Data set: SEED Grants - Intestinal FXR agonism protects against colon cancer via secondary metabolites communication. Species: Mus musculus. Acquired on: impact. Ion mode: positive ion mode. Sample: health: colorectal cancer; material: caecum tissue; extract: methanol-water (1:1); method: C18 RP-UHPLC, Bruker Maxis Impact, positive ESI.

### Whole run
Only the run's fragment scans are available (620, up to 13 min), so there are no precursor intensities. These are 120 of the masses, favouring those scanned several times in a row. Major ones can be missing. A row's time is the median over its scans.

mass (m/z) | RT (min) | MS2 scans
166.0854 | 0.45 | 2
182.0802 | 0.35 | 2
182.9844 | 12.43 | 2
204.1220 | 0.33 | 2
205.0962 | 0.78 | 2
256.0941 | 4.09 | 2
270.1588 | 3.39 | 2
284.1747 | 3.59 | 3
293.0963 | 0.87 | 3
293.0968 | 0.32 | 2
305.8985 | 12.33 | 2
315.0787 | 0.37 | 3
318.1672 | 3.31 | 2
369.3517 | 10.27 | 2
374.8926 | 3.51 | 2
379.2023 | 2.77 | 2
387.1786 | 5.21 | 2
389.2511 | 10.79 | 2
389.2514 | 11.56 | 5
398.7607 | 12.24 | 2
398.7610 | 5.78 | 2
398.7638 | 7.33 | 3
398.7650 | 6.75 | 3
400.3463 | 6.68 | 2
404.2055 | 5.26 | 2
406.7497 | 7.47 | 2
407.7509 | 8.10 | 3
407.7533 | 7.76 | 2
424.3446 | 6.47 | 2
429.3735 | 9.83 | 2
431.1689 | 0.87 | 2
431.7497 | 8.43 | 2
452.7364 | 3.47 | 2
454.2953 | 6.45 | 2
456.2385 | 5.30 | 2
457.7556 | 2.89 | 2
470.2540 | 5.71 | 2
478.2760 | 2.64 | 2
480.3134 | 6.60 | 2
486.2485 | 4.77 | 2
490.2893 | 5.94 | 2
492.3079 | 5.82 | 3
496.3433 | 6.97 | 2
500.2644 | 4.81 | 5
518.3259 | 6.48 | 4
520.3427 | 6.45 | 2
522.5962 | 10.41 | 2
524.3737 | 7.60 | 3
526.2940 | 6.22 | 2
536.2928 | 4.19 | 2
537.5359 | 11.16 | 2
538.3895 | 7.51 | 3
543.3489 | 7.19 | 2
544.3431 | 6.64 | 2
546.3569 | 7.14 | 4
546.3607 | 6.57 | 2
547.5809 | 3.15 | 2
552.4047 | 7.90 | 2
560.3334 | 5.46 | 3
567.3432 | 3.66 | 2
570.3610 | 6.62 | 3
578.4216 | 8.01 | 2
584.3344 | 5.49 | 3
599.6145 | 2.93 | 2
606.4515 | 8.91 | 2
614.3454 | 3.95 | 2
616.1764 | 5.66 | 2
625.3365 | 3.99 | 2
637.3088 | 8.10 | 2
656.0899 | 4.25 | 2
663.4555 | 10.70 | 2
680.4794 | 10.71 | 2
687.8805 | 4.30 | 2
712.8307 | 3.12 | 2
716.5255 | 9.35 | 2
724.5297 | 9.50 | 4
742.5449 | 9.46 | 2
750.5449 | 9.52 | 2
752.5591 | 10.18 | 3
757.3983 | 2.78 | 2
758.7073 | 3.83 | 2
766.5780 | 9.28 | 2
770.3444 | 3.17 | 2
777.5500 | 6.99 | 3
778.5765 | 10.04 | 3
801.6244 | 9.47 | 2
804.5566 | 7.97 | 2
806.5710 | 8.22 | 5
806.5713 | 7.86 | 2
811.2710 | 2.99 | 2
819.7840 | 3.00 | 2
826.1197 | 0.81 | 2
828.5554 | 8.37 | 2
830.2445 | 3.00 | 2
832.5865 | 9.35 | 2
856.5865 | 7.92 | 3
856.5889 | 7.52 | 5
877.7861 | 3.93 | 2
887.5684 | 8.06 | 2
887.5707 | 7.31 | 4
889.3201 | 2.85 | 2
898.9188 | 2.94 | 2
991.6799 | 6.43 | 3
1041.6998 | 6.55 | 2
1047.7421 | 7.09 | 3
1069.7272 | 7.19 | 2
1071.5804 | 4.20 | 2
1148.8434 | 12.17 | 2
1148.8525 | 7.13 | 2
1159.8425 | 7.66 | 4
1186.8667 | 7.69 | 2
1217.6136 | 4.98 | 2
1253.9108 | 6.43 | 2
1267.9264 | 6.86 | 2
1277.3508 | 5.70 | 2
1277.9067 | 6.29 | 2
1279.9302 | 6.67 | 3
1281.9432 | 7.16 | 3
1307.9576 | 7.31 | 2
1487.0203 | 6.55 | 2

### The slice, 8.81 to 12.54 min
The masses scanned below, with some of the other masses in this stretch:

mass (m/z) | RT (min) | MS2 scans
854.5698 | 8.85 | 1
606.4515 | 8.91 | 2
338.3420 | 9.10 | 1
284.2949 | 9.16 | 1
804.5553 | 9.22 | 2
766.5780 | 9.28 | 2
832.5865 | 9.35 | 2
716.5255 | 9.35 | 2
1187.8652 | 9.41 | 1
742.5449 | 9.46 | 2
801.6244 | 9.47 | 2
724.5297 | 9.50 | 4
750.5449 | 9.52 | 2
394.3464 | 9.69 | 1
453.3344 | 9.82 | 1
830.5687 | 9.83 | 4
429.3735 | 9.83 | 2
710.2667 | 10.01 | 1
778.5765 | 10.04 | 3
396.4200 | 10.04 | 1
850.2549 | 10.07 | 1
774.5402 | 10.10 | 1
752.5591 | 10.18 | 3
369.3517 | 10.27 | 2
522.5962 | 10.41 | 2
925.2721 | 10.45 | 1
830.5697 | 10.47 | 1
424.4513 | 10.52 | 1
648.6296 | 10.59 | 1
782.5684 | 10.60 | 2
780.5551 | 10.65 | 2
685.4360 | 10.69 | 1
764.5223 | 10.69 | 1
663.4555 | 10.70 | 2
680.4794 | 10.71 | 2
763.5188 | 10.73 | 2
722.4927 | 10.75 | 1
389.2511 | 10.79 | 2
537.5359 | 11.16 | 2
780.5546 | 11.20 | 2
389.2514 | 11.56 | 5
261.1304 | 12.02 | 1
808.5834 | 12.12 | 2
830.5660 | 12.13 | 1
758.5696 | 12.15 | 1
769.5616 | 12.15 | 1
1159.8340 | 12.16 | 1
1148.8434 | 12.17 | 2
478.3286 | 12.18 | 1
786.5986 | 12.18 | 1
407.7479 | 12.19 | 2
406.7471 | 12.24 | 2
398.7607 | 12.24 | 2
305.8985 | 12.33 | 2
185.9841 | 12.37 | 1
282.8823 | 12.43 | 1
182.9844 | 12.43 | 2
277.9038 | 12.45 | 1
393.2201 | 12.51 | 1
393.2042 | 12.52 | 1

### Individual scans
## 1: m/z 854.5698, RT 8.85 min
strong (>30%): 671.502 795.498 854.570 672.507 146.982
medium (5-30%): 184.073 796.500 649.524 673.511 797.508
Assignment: Likely formula C48H82NO8P ([M+Na]+, ion C48H82NNaO8P+). Class: Glycerophospholipids.
Assigned peaks: 146.982 C2H5NaO4P+; 795.498 C45H73NaO8P+ (loss of C3H9N); 797.508 C45H75NaO8P+ (loss of C3H7N); 854.570 C48H82NNaO8P+ (precursor)

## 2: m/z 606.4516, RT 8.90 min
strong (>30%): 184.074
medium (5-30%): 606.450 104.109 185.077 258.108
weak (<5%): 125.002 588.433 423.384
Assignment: Fragments are those of a lysophosphatidylcholine. Mass fits LPC 24:1, C32H64NO7P, as [M+H]+.
Assigned peaks: 104.109 C5H14NO+; 606.450 C32H65NO7P+ (precursor)

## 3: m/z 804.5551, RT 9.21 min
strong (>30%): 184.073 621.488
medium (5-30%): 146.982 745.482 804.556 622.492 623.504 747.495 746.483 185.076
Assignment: Ion formula C44H80NNaO8P+; adduct and structure open. Class: Glycerophospholipids.
Assigned peaks: 146.982 C2H5NaO4P+; 745.482 C41H71NaO8P+ (loss of C3H9N); 747.495 C41H73NaO8P+ (loss of C3H7N); 804.556 C44H80NNaO8P+ (precursor)

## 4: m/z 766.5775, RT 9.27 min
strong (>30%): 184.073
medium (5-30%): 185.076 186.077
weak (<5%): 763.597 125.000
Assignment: Lipid: PC O-36:5 (C44H80NO7P, [M+H]+).

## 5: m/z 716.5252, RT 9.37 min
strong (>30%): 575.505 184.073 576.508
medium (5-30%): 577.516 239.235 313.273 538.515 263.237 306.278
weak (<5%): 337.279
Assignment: Ion formula C39H75NO8P+; adduct and structure open. Class: Glycerophospholipids.
Assigned peaks: 239.235 C16H31O+; 263.237 C18H31O+; 306.278 C20H36NO+; 313.273 C19H37O3+; 575.505 C37H67O4+

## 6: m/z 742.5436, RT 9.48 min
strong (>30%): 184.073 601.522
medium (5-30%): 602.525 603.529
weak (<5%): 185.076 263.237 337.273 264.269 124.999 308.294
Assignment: Ion formula C41H77NO8P+; adduct and structure open. Class: Glycerophospholipids.
Assigned peaks: 601.522 C39H69O4+

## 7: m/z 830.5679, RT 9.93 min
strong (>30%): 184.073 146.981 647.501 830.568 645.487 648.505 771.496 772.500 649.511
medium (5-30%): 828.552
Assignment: Ion formula C46H82NNaO8P+; adduct and structure open. Class: Glycerophospholipids.
Assigned peaks: 146.981 C2H5NaO4P+; 771.496 C43H73NaO8P+ (loss of C3H9N); 830.568 C46H82NNaO8P+ (precursor)

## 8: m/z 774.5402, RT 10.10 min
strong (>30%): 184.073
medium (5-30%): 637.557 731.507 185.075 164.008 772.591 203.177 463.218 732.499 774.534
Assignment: Ion formula probably C43H78NNaO7P+. This ion alone may not settle the call.
Assigned peaks: 164.008 C2H8NNaO4P+; 463.218 C23H37NaO6P+; 637.557 C41H74NaO3+; 731.507 C41H73NaO7P+ (loss of C2H5N); 732.499 C40H72NNaO7P+ (loss of C3H6); 774.534 C43H78NNaO7P+ (precursor)

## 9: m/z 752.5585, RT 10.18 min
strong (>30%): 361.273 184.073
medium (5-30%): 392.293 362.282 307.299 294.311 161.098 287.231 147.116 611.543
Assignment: Ion formula C43H79NO7P+; adduct and structure open. Class: Glycerophospholipids.
Assigned peaks: 147.116 C11H15+; 307.299 C21H39O+; 361.273 C23H37O3+; 611.543 C41H71O3+

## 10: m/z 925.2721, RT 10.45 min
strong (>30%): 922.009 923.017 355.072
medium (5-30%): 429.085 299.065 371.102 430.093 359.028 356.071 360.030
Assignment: Reads as siloxane background ion. This scan alone may not settle the call.

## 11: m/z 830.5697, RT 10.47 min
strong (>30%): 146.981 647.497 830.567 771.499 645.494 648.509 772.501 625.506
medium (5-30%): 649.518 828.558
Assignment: Likely formula C46H82NO8P ([M+Na]+, ion C46H82NNaO8P+).
Assigned peaks: 146.981 C2H5NaO4P+; 771.499 C43H73NaO8P+ (loss of C3H9N); 830.567 C46H82NNaO8P+ (precursor)

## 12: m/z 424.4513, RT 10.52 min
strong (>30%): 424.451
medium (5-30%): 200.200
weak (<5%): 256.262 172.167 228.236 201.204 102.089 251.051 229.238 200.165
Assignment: Ion formula probably C28H58NO+. This scan alone may not settle the call.
Chance of each structure for C28H57NO [M+H]+: N-octadecyldecanamide, CCCCCCCCCCCCCCCCCCNC(=O)CCCCCCCCC (30%); N-hexadecyldodecanamide, CCCCCCCCCCCCCCCCNC(=O)CCCCCCCCCCC (8%); not listed (62%)
Assigned peaks: 200.200 C12H26NO+; 256.262 C16H34NO+; 424.451 C28H58NO+ (precursor)

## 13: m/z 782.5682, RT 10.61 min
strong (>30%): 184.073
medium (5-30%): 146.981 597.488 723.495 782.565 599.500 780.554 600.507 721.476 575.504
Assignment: Ion formula probably C44H81NO8P+. Class: Glycerophospholipids.
Assigned peaks: 575.504 C37H67O4+; 600.507 C35H71NO4P+; 723.495 C41H72O8P+ (loss of C3H9N); 782.565 C44H81NO8P+ (precursor)

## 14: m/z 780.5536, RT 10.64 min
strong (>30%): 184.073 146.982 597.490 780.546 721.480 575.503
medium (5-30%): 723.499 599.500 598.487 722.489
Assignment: Ion formula probably C42H80NNaO8P+. Class: Glycerophospholipids.
Assigned peaks: 146.982 C2H5NaO4P+; 721.480 C39H71NaO8P+ (loss of C3H9N); 723.499 C39H73NaO8P+ (loss of C3H7N); 780.546 C42H80NNaO8P+ (precursor)

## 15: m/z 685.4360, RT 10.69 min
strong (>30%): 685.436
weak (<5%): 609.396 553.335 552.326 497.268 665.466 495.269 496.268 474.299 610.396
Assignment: Ion formula probably C42H63NaO4P+. This ion alone may not settle the call.

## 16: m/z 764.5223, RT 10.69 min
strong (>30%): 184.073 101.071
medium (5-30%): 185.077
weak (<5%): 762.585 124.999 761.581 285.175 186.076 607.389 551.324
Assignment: Ion formula C43H75NO8P+; adduct and structure open.

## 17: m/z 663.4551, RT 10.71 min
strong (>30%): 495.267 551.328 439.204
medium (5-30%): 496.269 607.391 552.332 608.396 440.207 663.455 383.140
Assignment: C42H63O4P, seen as [M+H]+. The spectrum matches Tris(2,4-di-tert-butylphenyl)phosphate, CC(C)(C)c1ccc(OP(=O)(Oc2ccc(C(C)(C)C)cc2C(C)(C)C)Oc2ccc(C(C)(C)C)cc2C(C)(C)C)c(C(C)(C)C)c1 (MSI level 2). (Organic acids and derivatives / Organic phosphoric acids and derivatives).
Assigned peaks: 383.140 C22H24O4P+; 439.204 C26H32O4P+; 495.267 C30H40O4P+; 551.328 C34H48O4P+; 607.391 C38H56O4P+ (loss of C4H8); 663.455 C42H64O4P+ (precursor)

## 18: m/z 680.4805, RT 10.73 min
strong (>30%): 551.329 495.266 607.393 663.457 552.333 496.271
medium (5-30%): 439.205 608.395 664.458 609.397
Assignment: Elutes with scan 17, and together they fit one molecule, C42H63O4P, as [M+H]+ there and [M+NH4]+ here. Likely Tris(2,4-di-tert-butylphenyl)phosphate, CC(C)(C)c1ccc(OP(=O)(Oc2ccc(C(C)(C)C)cc2C(C)(C)C)Oc2ccc(C(C)(C)C)cc2C(C)(C)C)c(C(C)(C)C)c1 (C42H63O4P, [M+NH4]+). Class: Organic phosphoric acids and derivatives.
Chance of each structure for C42H63O4P [M+NH4]+: Tris(2,4-di-tert-butylphenyl)phosphate, CC(C)(C)c1ccc(OP(=O)(Oc2ccc(C(C)(C)C)cc2C(C)(C)C)Oc2ccc(C(C)(C)C)cc2C(C)(C)C)c(C(C)(C)C)c1 (80%); not listed (20%)
Assigned peaks: 439.205 C26H32O4P+; 495.266 C30H40O4P+; 551.329 C34H48O4P+; 607.393 C38H56O4P+ (loss of C4H11N); 663.457 C42H64O4P+ (loss of NH3)

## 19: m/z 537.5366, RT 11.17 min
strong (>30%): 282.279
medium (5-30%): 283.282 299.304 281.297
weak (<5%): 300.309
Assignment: [M+H]+ of C34H68N2O2; a weak lead is N-[2-(hexadecanoylamino)ethyl]hexadecanamide, CCCCCCCCCCCCCCCC(=O)NCCNC(=O)CCCCCCCCCCCCCCC or something close to it. Class: Fatty Acyls.
Assigned peaks: 281.297 C18H37N2+; 282.279 C18H36NO+; 299.304 C18H39N2O+

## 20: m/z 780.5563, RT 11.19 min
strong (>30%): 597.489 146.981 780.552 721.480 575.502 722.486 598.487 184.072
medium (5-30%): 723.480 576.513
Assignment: Likely formula C42H80NO8P ([M+Na]+, ion C42H80NNaO8P+). Class: Glycerophospholipids.
Assigned peaks: 146.981 C2H5NaO4P+; 721.480 C39H71NaO8P+ (loss of C3H9N); 780.552 C42H80NNaO8P+ (precursor)

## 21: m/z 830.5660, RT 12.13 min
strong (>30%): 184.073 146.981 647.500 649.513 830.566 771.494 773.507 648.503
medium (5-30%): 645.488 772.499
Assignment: Ion formula C46H82NNaO8P+; adduct and structure open. Class: Glycerophospholipids. This scan alone may not settle the call.
Assigned peaks: 146.981 C2H5NaO4P+; 771.494 C43H73NaO8P+ (loss of C3H9N); 773.507 C43H75NaO8P+ (loss of C3H7N); 830.566 C46H82NNaO8P+ (precursor)

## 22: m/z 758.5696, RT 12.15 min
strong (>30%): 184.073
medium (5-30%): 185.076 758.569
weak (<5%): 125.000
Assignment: Level 3: PC 34:2 | C42H80NO8P | [M+H]+.

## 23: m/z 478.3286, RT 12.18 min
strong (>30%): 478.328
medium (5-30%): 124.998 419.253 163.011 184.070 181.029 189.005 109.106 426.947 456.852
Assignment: Losses from the precursor: C3H9N to 419.253.

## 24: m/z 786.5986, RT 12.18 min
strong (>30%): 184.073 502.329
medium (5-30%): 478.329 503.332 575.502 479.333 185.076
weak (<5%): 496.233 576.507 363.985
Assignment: Lipid: PC 36:2 (C44H84NO8P, [M+H]+). Only the total of carbons and double bonds is known.
Assigned peaks: 478.329 C24H49NO6P+; 502.329 C26H49NO6P+

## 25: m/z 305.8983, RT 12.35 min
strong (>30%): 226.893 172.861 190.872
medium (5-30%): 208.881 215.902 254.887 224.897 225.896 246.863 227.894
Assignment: Reads as inorganic or metal-containing ion.

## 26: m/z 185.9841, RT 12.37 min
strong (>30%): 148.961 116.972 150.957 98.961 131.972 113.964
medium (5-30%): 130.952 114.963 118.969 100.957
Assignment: Reads as inorganic or metal-containing ion. This scan alone may not settle the call.

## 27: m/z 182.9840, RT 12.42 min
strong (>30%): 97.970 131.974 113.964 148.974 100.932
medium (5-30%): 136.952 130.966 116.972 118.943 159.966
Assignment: Reads as inorganic or metal-containing ion.

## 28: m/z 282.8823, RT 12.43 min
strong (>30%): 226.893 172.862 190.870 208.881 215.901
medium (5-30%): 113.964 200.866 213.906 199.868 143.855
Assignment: Reads as inorganic or metal-containing ion. This scan alone may not settle the call.

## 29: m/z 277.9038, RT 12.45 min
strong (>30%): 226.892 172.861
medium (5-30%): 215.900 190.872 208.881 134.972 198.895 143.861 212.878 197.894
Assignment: Reads as inorganic or metal-containing ion. This scan alone may not settle the call.

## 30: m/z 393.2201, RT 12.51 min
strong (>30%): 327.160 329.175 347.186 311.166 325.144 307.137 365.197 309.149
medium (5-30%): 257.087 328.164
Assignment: Ranked ion formulas (unconfirmed): C24H29N2O3+, score 0.11.

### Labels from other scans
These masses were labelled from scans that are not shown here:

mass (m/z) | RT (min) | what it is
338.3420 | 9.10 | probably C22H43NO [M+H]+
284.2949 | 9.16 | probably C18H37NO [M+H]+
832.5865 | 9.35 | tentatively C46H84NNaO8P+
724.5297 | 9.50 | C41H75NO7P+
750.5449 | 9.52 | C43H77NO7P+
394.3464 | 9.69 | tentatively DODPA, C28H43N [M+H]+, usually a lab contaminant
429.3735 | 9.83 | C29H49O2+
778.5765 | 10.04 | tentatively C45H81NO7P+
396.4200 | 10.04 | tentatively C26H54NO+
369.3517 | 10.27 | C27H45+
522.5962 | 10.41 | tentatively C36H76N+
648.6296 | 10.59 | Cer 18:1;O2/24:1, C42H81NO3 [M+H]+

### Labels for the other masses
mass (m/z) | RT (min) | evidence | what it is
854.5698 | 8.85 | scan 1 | probably C48H82NO8P [M+Na]+
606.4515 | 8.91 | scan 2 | LPC 24:1, C32H64NO7P [M+H]+
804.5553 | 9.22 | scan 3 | C44H80NNaO8P+
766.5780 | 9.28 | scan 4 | PC O-36:5, C44H80NO7P [M+H]+
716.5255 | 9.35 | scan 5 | C39H75NO8P+
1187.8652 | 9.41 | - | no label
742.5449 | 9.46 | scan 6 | C41H77NO8P+
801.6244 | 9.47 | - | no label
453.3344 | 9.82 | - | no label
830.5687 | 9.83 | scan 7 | C46H82NNaO8P+
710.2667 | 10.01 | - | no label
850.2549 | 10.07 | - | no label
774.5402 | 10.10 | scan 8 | tentatively C43H78NNaO7P+
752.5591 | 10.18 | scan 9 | C43H79NO7P+
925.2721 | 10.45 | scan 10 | probably a siloxane background ion
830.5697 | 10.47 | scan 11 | probably C46H82NO8P [M+Na]+
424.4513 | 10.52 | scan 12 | tentatively C28H58NO+
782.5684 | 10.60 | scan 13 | tentatively C44H81NO8P+
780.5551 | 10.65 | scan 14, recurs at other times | tentatively C42H80NNaO8P+ (perhaps background, or a peak's tail)
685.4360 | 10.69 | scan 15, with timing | probably [M+Na]+ of the molecule that gives 663.4555 (putatively Tris(2,4-di-tert-butylphenyl)phosphate), usually a lab contaminant
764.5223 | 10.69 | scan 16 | probably C43H75NO8P+
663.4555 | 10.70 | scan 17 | putatively Tris(2,4-di-tert-butylphenyl)phosphate, C42H63O4P [M+H]+, usually a lab contaminant
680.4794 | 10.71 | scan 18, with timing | probably [M+NH4]+ of the molecule that gives 663.4555 (putatively Tris(2,4-di-tert-butylphenyl)phosphate), usually a lab contaminant
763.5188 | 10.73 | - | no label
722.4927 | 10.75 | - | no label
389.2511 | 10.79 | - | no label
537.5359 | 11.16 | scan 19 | tentatively N-[2-(hexadecanoylamino)ethyl]hexadecanamide or an isomer, C34H68N2O2 [M+H]+, usually a lab contaminant
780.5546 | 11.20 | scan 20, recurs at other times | probably C42H80NO8P [M+Na]+ (perhaps background, or a peak's tail)
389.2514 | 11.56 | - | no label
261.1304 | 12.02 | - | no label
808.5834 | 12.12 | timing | probably [M+Na]+ of the molecule that gives 786.5986 (PC 36:2)
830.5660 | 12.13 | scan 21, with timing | probably C46H82NNaO8P+, though it may just be [M+2Na-H]+ of the molecule that gives 786.5986 (PC 36:2)
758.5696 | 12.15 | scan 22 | PC 34:2, C42H80NO8P [M+H]+
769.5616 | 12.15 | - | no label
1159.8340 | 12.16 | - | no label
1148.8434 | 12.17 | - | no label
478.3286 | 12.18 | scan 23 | no label
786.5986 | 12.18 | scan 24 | PC 36:2, C44H84NO8P [M+H]+
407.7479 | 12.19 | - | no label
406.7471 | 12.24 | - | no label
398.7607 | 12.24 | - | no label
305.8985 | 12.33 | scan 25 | probably an inorganic or metal-containing ion
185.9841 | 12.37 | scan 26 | probably an inorganic or metal-containing ion
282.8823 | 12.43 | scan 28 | probably an inorganic or metal-containing ion
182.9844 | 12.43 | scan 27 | probably an inorganic or metal-containing ion
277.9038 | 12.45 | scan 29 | probably an inorganic or metal-containing ion
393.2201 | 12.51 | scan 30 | no label
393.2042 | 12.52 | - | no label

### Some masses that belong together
- At 10.70 min, 3 masses probably come from one molecule, putatively Tris(2,4-di-tert-butylphenyl)phosphate (C42H63O4P), usually a lab contaminant: 663.4555 [M+H]+, 685.4360 [M+Na]+ and 680.4794 [M+NH4]+.
- At 12.18 min, 2 masses probably come from one molecule, PC 36:2 (C44H84NO8P): 786.5986 [M+H]+ and 808.5834 [M+Na]+.